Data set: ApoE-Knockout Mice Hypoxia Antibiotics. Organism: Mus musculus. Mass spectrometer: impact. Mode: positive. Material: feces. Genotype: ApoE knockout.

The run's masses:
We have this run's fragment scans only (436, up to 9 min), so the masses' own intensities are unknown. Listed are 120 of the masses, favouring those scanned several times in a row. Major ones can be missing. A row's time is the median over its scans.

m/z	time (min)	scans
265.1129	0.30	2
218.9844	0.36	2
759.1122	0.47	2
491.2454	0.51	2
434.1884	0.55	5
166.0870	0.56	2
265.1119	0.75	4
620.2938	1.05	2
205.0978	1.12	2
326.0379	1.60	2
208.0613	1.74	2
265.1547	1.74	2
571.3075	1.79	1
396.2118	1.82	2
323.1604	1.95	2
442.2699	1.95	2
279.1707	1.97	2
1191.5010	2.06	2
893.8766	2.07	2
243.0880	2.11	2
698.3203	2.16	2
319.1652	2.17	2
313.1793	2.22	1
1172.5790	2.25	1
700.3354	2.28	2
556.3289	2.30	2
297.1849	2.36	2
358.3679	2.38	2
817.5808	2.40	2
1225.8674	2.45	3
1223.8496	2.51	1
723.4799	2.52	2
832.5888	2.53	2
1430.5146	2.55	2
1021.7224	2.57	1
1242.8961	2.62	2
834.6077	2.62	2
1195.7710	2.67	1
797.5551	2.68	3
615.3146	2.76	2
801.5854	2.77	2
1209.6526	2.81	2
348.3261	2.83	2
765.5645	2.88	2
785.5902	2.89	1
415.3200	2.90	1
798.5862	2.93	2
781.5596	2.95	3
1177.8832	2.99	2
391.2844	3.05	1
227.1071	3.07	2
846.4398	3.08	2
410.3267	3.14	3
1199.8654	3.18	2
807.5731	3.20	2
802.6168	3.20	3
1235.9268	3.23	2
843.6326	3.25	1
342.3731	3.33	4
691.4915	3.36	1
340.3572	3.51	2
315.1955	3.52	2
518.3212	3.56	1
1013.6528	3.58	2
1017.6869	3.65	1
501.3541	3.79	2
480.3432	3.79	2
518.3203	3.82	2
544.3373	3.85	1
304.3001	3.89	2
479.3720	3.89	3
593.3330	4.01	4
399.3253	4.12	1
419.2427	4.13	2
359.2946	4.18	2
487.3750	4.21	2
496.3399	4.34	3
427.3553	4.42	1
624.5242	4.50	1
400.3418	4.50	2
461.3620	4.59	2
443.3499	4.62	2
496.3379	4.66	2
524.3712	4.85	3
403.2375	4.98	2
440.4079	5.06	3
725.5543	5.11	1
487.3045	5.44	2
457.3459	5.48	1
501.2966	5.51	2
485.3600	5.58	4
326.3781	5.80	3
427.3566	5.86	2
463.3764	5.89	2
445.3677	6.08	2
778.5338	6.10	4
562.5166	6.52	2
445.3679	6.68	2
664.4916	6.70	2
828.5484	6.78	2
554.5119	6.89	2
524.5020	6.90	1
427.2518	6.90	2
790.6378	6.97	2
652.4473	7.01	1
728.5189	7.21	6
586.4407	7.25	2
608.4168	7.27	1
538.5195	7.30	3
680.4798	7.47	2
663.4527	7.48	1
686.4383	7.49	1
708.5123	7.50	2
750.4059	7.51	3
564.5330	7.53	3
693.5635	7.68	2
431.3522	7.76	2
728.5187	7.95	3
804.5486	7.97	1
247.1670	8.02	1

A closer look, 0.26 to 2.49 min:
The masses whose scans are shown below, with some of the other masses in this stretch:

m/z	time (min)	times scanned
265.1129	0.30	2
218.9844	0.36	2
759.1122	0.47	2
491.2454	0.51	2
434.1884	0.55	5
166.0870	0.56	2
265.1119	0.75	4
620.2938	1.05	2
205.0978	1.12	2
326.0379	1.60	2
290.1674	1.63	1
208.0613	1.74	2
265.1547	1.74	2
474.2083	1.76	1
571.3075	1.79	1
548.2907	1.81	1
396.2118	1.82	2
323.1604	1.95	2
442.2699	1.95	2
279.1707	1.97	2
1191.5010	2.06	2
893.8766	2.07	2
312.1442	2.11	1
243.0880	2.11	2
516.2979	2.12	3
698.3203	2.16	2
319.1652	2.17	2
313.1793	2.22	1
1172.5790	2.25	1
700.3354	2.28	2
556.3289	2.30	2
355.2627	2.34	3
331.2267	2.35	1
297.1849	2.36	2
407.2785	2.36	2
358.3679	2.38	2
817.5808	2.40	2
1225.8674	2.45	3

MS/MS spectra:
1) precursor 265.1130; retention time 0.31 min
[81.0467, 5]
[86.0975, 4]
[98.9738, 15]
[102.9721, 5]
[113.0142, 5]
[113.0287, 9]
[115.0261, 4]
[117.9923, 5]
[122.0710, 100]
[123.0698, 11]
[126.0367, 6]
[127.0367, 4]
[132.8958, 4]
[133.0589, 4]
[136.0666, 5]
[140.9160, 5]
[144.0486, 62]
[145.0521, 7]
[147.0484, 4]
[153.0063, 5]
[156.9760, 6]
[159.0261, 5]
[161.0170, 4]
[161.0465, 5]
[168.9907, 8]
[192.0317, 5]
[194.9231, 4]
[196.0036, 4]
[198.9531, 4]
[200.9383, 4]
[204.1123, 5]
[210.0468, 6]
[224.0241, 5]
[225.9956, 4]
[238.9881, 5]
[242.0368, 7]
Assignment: Ion formula C12H17N4OS+; adduct and structure open. Confidence 0.97. Likely class: Diazines.
Peak assignments:
  86.0975 C5H12N+
  122.0710 C6H8N3+
  126.0367 C6H8NS+
  144.0486 C6H10NOS+
  159.0261 C10H7S+
  161.0170 C8H5N2S+
  161.0465 C7H5N4O+
  204.1123 C11H14N3O+ loss of CH3NS

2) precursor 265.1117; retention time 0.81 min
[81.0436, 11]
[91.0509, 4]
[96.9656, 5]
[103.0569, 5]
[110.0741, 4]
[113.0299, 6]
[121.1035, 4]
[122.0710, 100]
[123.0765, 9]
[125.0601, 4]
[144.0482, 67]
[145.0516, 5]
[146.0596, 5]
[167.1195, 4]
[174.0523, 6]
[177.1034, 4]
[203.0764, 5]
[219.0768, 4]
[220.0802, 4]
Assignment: Ion formula C12H17N4OS+; adduct and structure open. Confidence 1.00. Likely class: Diazines.
Peak assignments:
  81.0436 C4H5N2+
  103.0569 C5H11S+
  122.0710 C6H8N3+
  144.0482 C6H10NOS+
  146.0596 C9H8NO+
  167.1195 C9H15N2O+ loss of C3H2N2S
  177.1034 C10H13N2O+ loss of C2H4N2S

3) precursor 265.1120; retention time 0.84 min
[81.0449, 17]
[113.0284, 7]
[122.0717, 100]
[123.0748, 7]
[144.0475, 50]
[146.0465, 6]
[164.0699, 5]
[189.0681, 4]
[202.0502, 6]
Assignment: Ion formula probably C12H17N4OS+. Confidence 0.80.
Peak assignments:
  81.0449 C4H5N2+
  122.0717 C6H8N3+
  144.0475 C6H10NOS+

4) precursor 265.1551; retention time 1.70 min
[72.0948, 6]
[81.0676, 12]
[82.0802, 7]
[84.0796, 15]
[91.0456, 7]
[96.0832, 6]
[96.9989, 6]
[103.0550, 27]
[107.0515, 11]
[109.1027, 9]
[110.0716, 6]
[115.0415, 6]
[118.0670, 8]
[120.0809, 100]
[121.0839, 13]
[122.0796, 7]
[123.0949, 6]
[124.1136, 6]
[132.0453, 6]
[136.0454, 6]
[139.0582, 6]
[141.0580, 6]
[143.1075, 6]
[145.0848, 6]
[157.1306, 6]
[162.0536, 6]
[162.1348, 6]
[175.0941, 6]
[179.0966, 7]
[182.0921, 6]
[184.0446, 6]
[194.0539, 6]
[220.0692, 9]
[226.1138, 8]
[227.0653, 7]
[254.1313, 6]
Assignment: C14H21N2O3+; most likely C14H20N2O3 as [M+H]+. No structure assigned. Confidence 0.94. Likely class: Carboxylic acids and derivatives.
Ranked candidates for C14H20N2O3 [M+H]+:
  Phenylalanylvaline, CC(C)C(NC(=O)C(N)Cc1ccccc1)C(=O)O: 12%
  not listed: 88%
Peak assignments:
  103.0550 C8H7+
  120.0809 C8H10N+
  124.1136 C8H14N+
  132.0453 C8H6NO+
  143.1075 C8H15O2+

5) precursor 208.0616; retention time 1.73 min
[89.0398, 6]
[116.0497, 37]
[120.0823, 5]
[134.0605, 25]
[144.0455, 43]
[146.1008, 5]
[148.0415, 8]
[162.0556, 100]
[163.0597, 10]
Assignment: C10H10NO4+; most likely C10H9NO4 as [M+H]+. No structure assigned. Confidence 0.96. Likely class: Indoles and derivatives.
Ranked candidates for C10H9NO4 [M+H]+:
  2-(7-hydroxy-2-oxo-1,3-dihydroindol-3-yl)acetic acid, O=C(O)CC1C(=O)Nc2c(O)cccc21: 14%
  2-(6-hydroxy-2-oxo-1,3-dihydroindol-3-yl)acetic acid, O=C(O)CC1C(=O)Nc2cc(O)ccc21: 5%
  2-(5-hydroxy-2-oxo-1,3-dihydroindol-3-yl)acetic acid, O=C(O)CC1C(=O)Nc2ccc(O)cc21 (in silico): 3%
  not listed: 78%
Peak assignments:
  89.0398 C7H5+
  116.0497 C8H6N+ loss of C2H4O4
  120.0823 C8H10N+ loss of C2O4
  134.0605 C8H8NO+ loss of C2H2O3
  144.0455 C9H6NO+ loss of CH2O2 + H2O
  162.0556 C9H8NO2+ loss of CH2O2

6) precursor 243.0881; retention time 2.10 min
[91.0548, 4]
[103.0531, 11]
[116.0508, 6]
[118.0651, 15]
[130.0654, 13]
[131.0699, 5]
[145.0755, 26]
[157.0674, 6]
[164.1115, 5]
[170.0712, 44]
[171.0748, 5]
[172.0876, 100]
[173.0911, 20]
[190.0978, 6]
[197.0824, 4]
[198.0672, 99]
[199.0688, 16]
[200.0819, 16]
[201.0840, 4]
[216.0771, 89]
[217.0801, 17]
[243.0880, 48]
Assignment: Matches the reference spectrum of lumichrome. Formula C12H10N4O2, ion [M+H]+, structure c12nc3cc(C)c(C)cc3nc1[nH]c(=O)[nH]c2=O. Class: Pteridines and derivatives.
Peak assignments:
  91.0548 C7H7+
  118.0651 C8H8N+
  130.0654 C9H8N+
  145.0755 C9H9N2+ loss of C3H2N2O2
  170.0712 C10H8N3+ loss of C2H3NO2
  172.0876 C10H10N3+ loss of C2HNO2
  197.0824 C11H9N4+ loss of CH2O2
  198.0672 C11H8N3O+ loss of CH3NO
  200.0819 C11H10N3O+ loss of HNCO
  216.0771 C11H10N3O2+ loss of HCN
  243.0880 C12H11N4O2+ (precursor)

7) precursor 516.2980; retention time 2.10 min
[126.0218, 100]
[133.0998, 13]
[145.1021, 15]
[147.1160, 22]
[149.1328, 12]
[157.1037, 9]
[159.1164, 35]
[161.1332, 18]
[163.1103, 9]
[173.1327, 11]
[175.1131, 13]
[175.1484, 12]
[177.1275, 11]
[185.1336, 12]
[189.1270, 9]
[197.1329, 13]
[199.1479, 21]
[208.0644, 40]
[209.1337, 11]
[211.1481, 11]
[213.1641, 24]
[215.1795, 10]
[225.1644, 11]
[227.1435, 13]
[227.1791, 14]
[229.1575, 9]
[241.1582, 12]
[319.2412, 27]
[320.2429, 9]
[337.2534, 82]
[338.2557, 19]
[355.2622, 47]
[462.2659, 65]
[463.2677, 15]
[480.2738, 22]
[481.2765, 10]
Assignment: Ion formula C26H46NO7S+; adduct and structure open. Confidence 1.00. Likely class: Steroids and steroid derivatives.
Peak assignments:
  126.0218 C2H8NO3S+
  145.1021 C11H13+
  147.1160 C11H15+
  149.1328 C11H17+
  157.1037 C9H17S+
  159.1164 C12H15+
  161.1332 C12H17+
  173.1327 C13H17+
  175.1131 C12H15O+
  175.1484 C13H19+
  177.1275 C12H17O+
  185.1336 C14H17+
  189.1270 C13H17O+
  197.1329 C15H17+
  199.1479 C15H19+
  208.0644 C7H14NO4S+
  209.1337 C16H17+
  211.1481 C16H19+
  213.1641 C16H21+
  215.1795 C16H23+
  225.1644 C17H21+
  227.1435 C16H19O+
  227.1791 C17H23+
  229.1575 C16H21O+
  241.1582 C17H21O+
  319.2412 C24H31+
  337.2534 C24H33O+
  355.2622 C24H35O2+

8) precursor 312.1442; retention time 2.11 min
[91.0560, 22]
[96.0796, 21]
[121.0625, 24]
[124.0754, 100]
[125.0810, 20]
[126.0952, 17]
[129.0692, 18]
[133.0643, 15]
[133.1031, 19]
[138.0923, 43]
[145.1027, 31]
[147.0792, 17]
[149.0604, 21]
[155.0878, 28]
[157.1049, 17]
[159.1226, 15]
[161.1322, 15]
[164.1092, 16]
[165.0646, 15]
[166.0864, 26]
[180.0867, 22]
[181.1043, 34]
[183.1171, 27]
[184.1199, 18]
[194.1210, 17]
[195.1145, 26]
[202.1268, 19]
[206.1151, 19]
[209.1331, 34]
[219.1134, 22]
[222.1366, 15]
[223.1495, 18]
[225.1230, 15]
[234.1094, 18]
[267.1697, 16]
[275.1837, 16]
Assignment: Ion formula probably C15H22NO6+.

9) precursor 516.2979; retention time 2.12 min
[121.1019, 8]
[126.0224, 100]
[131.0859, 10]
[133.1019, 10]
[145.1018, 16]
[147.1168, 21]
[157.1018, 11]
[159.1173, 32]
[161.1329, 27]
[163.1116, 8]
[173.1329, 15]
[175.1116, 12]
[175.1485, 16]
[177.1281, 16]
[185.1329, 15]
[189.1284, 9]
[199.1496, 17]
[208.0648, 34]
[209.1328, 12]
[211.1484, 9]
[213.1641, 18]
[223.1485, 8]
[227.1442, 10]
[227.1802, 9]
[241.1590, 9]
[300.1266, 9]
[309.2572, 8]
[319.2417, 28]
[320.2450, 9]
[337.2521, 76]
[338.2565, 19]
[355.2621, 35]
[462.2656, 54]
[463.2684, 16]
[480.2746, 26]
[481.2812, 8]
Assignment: Ion formula C26H46NO7S+; adduct and structure open. Confidence 1.00. Likely class: Steroids and steroid derivatives.
Peak assignments:
  121.1019 C9H13+
  126.0224 C2H8NO3S+
  131.0859 C10H11+
  133.1019 C10H13+
  145.1018 C11H13+
  147.1168 C11H15+
  157.1018 C12H13+
  159.1173 C12H15+
  161.1329 C12H17+
  163.1116 C11H15O+
  173.1329 C13H17+
  175.1116 C12H15O+
  175.1485 C13H19+
  177.1281 C12H17O+
  185.1329 C14H17+
  189.1284 C13H17O+
  199.1496 C15H19+
  208.0648 C7H14NO4S+
  209.1328 C16H17+
  211.1484 C16H19+
  213.1641 C16H21+
  223.1485 C17H19+
  227.1442 C16H19O+
  227.1802 C17H23+
  241.1590 C17H21O+
  300.1266 C14H22NO4S+
  309.2572 C23H33+
  319.2417 C24H31+
  337.2521 C24H33O+
  355.2621 C24H35O2+

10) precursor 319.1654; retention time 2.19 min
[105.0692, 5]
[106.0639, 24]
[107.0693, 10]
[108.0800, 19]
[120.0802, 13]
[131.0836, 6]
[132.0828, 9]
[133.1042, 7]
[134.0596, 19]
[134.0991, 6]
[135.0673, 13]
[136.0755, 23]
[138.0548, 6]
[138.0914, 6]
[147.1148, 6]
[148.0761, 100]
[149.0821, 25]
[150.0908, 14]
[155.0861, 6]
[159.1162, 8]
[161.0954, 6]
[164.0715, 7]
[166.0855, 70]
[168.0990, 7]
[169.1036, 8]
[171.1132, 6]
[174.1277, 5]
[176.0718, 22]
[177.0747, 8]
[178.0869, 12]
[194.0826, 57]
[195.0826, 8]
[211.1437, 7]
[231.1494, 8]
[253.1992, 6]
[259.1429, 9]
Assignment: C17H23N2O4+; most likely C17H22N2O4 as [M+H]+. No structure assigned. Confidence 0.84.
Peak assignments:
  105.0692 C8H9+
  108.0800 C7H10N+
  120.0802 C8H10N+
  134.0596 C8H8NO+
  135.0673 C8H9NO+•
  136.0755 C8H10NO+
  138.0548 C7H8NO2+
  138.0914 C8H12NO+
  148.0761 C9H10NO+
  150.0908 C9H12NO+
  155.0861 C12H11+
  159.1162 C12H15+
  161.0954 C11H13O+
  164.0715 C9H10NO2+
  166.0855 C9H12NO2+
  171.1132 C8H15N2O2+
  174.1277 C12H16N+
  176.0718 C10H10NO2+
  178.0869 C10H12NO2+
  194.0826 C10H12NO3+
  211.1437 C11H19N2O2+
  231.1494 C14H19N2O+ loss of C3H4O3
  259.1429 C15H19N2O2+ loss of C2H4O2

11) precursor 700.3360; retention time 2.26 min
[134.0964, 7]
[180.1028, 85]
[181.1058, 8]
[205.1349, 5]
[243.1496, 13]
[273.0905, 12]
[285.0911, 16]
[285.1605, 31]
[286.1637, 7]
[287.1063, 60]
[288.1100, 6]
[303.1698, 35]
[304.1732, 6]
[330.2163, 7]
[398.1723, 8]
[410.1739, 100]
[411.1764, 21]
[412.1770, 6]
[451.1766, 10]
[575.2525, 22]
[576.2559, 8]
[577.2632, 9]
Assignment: C35H50N5O8S+; most likely C35H49N5O8S as [M+H]+. No structure assigned. Confidence 0.92. Likely class: Tetrapyrroles and derivatives.
Ranked candidates for C35H49N5O8S [M+H]+:
  CCC1=C(C)C(Cc2[nH]c(Cc3[nH]c(CC4NC(=O)C(C)=C4CC)c(C)c3CCC(=O)O)c(CCC(=O)NCCS(=O)(=O)O)c2C)NC1=O (in silico): 6%
  CCC1=C(C)C(Cc2[nH]c(Cc3[nH]c(CC4NC(=O)C(C)=C4CC)c(C)c3CCC(=O)NCCS(=O)(=O)O)c(CCC(=O)O)c2C)NC1=O (in silico): 5%
  not listed: 89%
Peak assignments:
  134.0964 C9H12N+
  180.1028 C10H14NO2+
  205.1349 C12H17N2O+
  243.1496 C15H19N2O+
  303.1698 C17H23N2O3+
  575.2525 C28H39N4O7S+

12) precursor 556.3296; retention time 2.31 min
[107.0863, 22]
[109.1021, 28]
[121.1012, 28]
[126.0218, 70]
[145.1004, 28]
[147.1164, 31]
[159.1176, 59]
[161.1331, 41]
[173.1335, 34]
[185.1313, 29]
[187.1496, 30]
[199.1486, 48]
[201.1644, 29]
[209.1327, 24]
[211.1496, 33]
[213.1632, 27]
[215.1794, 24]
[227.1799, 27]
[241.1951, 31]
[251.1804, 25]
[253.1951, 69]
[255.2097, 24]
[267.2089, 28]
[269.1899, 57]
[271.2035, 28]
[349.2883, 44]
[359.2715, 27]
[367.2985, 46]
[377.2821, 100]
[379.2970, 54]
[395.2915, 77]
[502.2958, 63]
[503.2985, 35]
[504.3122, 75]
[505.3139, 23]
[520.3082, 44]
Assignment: C29H50NO7S+; most likely C29H49NO7S as [M+H]+. No structure assigned. Confidence 0.84. Likely class: Steroids and steroid derivatives.
Ranked candidates for C29H49NO7S [M+H]+:
  CC(=CCCC(C)C1CCC2C3C(O)C(O)C4CC(O)CCC4(C)C3CCC12C)C(=O)NCCS(=O)(=O)O (in silico): 7%
  CC(CCCC(C)C1CCC2C3C(=O)CC4CC(O)CCC4(C)C3CC(O)C12C)C(=O)NCCS(=O)(=O)O (in silico): 3%
  not listed: 90%
Peak assignments:
  107.0863 C8H11+
  109.1021 C8H13+
  121.1012 C9H13+
  126.0218 C2H8NO3S+
  145.1004 C11H13+
  147.1164 C11H15+
  159.1176 C12H15+
  161.1331 C12H17+
  173.1335 C13H17+
  187.1496 C14H19+
  199.1486 C15H19+
  201.1644 C15H21+
  209.1327 C16H17+
  211.1496 C16H19+
  213.1632 C16H21+
  215.1794 C16H23+
  227.1799 C17H23+
  241.1951 C18H25+
  251.1804 C19H23+
  253.1951 C19H25+
  255.2097 C19H27+
  269.1899 C19H25O+
  349.2883 C26H37+
  359.2715 C27H35+
  367.2985 C26H39O+
  377.2821 C27H37O+
  520.3082 C29H46NO5S+ loss of 2 H2O

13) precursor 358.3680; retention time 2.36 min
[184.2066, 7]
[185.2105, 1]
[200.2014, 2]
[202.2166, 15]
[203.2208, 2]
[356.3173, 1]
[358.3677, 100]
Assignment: Ion formula C22H48NO2+; adduct and structure open. Confidence 0.99.
Ranked candidates for C22H48NO2 [M]+:
  C[N+](C)(CCCCCCCCCCO)CCCCCCCCCCO (in silico): 12%
  CCCCCCCCC(O)C[N+](C)(C)CC(O)CCCCCCCC (in silico): 4%
  not listed: 84%
Peak assignments:
  184.2066 C12H26N+
  200.2014 C12H26NO+
  202.2166 C12H28NO+
  358.3677 C22H48NO2+ (precursor)

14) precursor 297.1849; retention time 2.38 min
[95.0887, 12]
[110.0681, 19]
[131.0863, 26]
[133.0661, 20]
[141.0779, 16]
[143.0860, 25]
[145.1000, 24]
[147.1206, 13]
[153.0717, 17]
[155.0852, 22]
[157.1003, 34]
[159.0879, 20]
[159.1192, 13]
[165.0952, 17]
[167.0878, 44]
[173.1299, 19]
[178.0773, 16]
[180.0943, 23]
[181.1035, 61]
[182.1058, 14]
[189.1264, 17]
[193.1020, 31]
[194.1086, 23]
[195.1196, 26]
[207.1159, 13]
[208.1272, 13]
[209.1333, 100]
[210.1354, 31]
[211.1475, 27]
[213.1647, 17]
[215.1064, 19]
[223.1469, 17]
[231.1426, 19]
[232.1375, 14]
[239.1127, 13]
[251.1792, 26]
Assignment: Ion formula probably C20H25O2+.

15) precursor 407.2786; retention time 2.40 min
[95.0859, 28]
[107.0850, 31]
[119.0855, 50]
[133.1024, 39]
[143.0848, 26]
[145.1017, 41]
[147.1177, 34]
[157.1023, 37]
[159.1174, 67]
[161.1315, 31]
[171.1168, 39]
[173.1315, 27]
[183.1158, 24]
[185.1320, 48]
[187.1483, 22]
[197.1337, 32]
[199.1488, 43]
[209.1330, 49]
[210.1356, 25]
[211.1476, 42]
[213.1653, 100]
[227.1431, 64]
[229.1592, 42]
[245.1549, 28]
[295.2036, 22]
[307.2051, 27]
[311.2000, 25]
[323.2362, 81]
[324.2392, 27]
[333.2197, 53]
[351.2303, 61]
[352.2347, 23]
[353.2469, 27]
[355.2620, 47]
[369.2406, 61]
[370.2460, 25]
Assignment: C24H39O5+; most likely C24H38O5 as [M+H]+. No structure assigned. Confidence 0.80. Likely class: Steroids and steroid derivatives. This scan alone may not settle the call.
Ranked candidates for C24H38O5 [M+H]+:
  3beta,7alpha,12alpha-Trihydroxychol-5-en-24-oic Acid, CC(CCC(=O)O)C1CCC2C3C(O)C=C4CC(O)CCC4(C)C3CC(O)C12C: 21%
  CC(CCC(=O)O)C1CC(=O)C2C3CCC4CC(O)CCC4(C)C3CC(O)C12C: 4%
  not listed: 75%
Peak assignments:
  95.0859 C7H11+
  107.0850 C8H11+
  119.0855 C9H11+
  133.1024 C10H13+
  143.0848 C11H11+
  145.1017 C11H13+
  147.1177 C11H15+
  157.1023 C12H13+
  159.1174 C12H15+
  171.1168 C13H15+
  173.1315 C13H17+
  183.1158 C14H15+
  185.1320 C14H17+
  187.1483 C14H19+
  197.1337 C15H17+
  199.1488 C15H19+
  209.1330 C16H17+
  211.1476 C16H19+
  213.1653 C16H21+
  229.1592 C16H21O+
  245.1549 C16H21O2+
  307.2051 C22H27O+
  311.2000 C21H27O2+
  323.2362 C23H31O+
  353.2469 C24H33O2+ loss of 3 H2O

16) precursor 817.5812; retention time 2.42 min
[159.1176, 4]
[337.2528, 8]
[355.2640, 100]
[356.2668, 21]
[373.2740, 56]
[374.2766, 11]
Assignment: Ion formula C48H81O10+; adduct and structure open. Confidence 1.00. Likely class: Steroids and steroid derivatives.
Peak assignments:
  159.1176 C12H15+
  337.2528 C24H33O+
  355.2640 C24H35O2+
  373.2740 C24H37O3+

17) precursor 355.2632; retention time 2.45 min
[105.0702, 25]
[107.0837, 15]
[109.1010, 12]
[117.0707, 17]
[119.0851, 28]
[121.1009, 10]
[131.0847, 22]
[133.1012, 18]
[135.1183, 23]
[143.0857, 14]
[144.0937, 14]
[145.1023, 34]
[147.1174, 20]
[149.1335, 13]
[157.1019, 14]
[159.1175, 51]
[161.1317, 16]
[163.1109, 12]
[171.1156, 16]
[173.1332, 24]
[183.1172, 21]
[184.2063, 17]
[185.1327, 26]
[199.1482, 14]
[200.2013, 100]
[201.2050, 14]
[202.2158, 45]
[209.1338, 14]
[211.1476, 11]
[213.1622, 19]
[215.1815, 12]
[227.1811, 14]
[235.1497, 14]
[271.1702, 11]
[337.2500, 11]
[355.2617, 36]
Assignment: C24H35O2+; most likely C24H38O4 as [M+H-2H2O]+. No structure assigned. Confidence 0.71. Likely class: Steroids and steroid derivatives.
Peak assignments:
  105.0702 C8H9+
  109.1010 C8H13+
  117.0707 C9H9+
  119.0851 C9H11+
  121.1009 C9H13+
  131.0847 C10H11+
  133.1012 C10H13+
  135.1183 C10H15+
  143.0857 C11H11+
  144.0937 C11H12+•
  145.1023 C11H13+
  147.1174 C11H15+
  149.1335 C11H17+
  157.1019 C12H13+
  159.1175 C12H15+
  161.1317 C12H17+
  163.1109 C11H15O+
  173.1332 C13H17+
  183.1172 C14H15+
  185.1327 C14H17+
  199.1482 C15H19+
  209.1338 C16H17+
  211.1476 C16H19+
  215.1815 C16H23+
  227.1811 C17H23+
  271.1702 C18H23O2+ loss of C6H12
  355.2617 C24H35O2+ (precursor)

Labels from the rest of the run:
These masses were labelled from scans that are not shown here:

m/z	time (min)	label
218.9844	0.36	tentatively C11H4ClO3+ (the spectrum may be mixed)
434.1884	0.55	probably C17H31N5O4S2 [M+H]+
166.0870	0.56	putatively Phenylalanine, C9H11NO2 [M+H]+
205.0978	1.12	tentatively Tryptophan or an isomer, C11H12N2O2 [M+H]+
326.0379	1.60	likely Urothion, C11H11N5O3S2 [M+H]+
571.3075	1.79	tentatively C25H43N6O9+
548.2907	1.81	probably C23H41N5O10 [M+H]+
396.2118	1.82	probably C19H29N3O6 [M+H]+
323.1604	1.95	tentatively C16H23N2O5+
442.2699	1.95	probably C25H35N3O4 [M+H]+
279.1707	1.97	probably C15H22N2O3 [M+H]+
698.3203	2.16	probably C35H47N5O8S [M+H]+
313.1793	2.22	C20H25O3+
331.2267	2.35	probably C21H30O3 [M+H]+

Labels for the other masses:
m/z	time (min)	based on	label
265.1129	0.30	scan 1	C12H17N4OS+
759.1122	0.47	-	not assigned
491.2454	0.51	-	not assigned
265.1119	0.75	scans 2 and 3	C12H17N4OS+
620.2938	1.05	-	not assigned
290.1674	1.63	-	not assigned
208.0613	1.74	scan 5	probably C10H9NO4 [M+H]+
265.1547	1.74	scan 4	probably C14H20N2O3 [M+H]+
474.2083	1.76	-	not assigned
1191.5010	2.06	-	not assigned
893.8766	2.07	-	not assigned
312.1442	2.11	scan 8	tentatively C15H22NO6+
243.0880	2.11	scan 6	putatively lumichrome, C12H10N4O2 [M+H]+
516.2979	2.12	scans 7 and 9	C26H46NO7S+
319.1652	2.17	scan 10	probably C17H22N2O4 [M+H]+
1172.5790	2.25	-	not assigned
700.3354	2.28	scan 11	probably C35H49N5O8S [M+H]+
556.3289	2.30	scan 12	probably C29H49NO7S [M+H]+
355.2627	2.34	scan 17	probably C24H38O4 [M+H-2H2O]+
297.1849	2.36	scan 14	tentatively C20H25O2+
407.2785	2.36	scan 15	probably C24H38O5 [M+H]+
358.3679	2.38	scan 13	C22H48NO2+
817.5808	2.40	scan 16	C48H81O10+
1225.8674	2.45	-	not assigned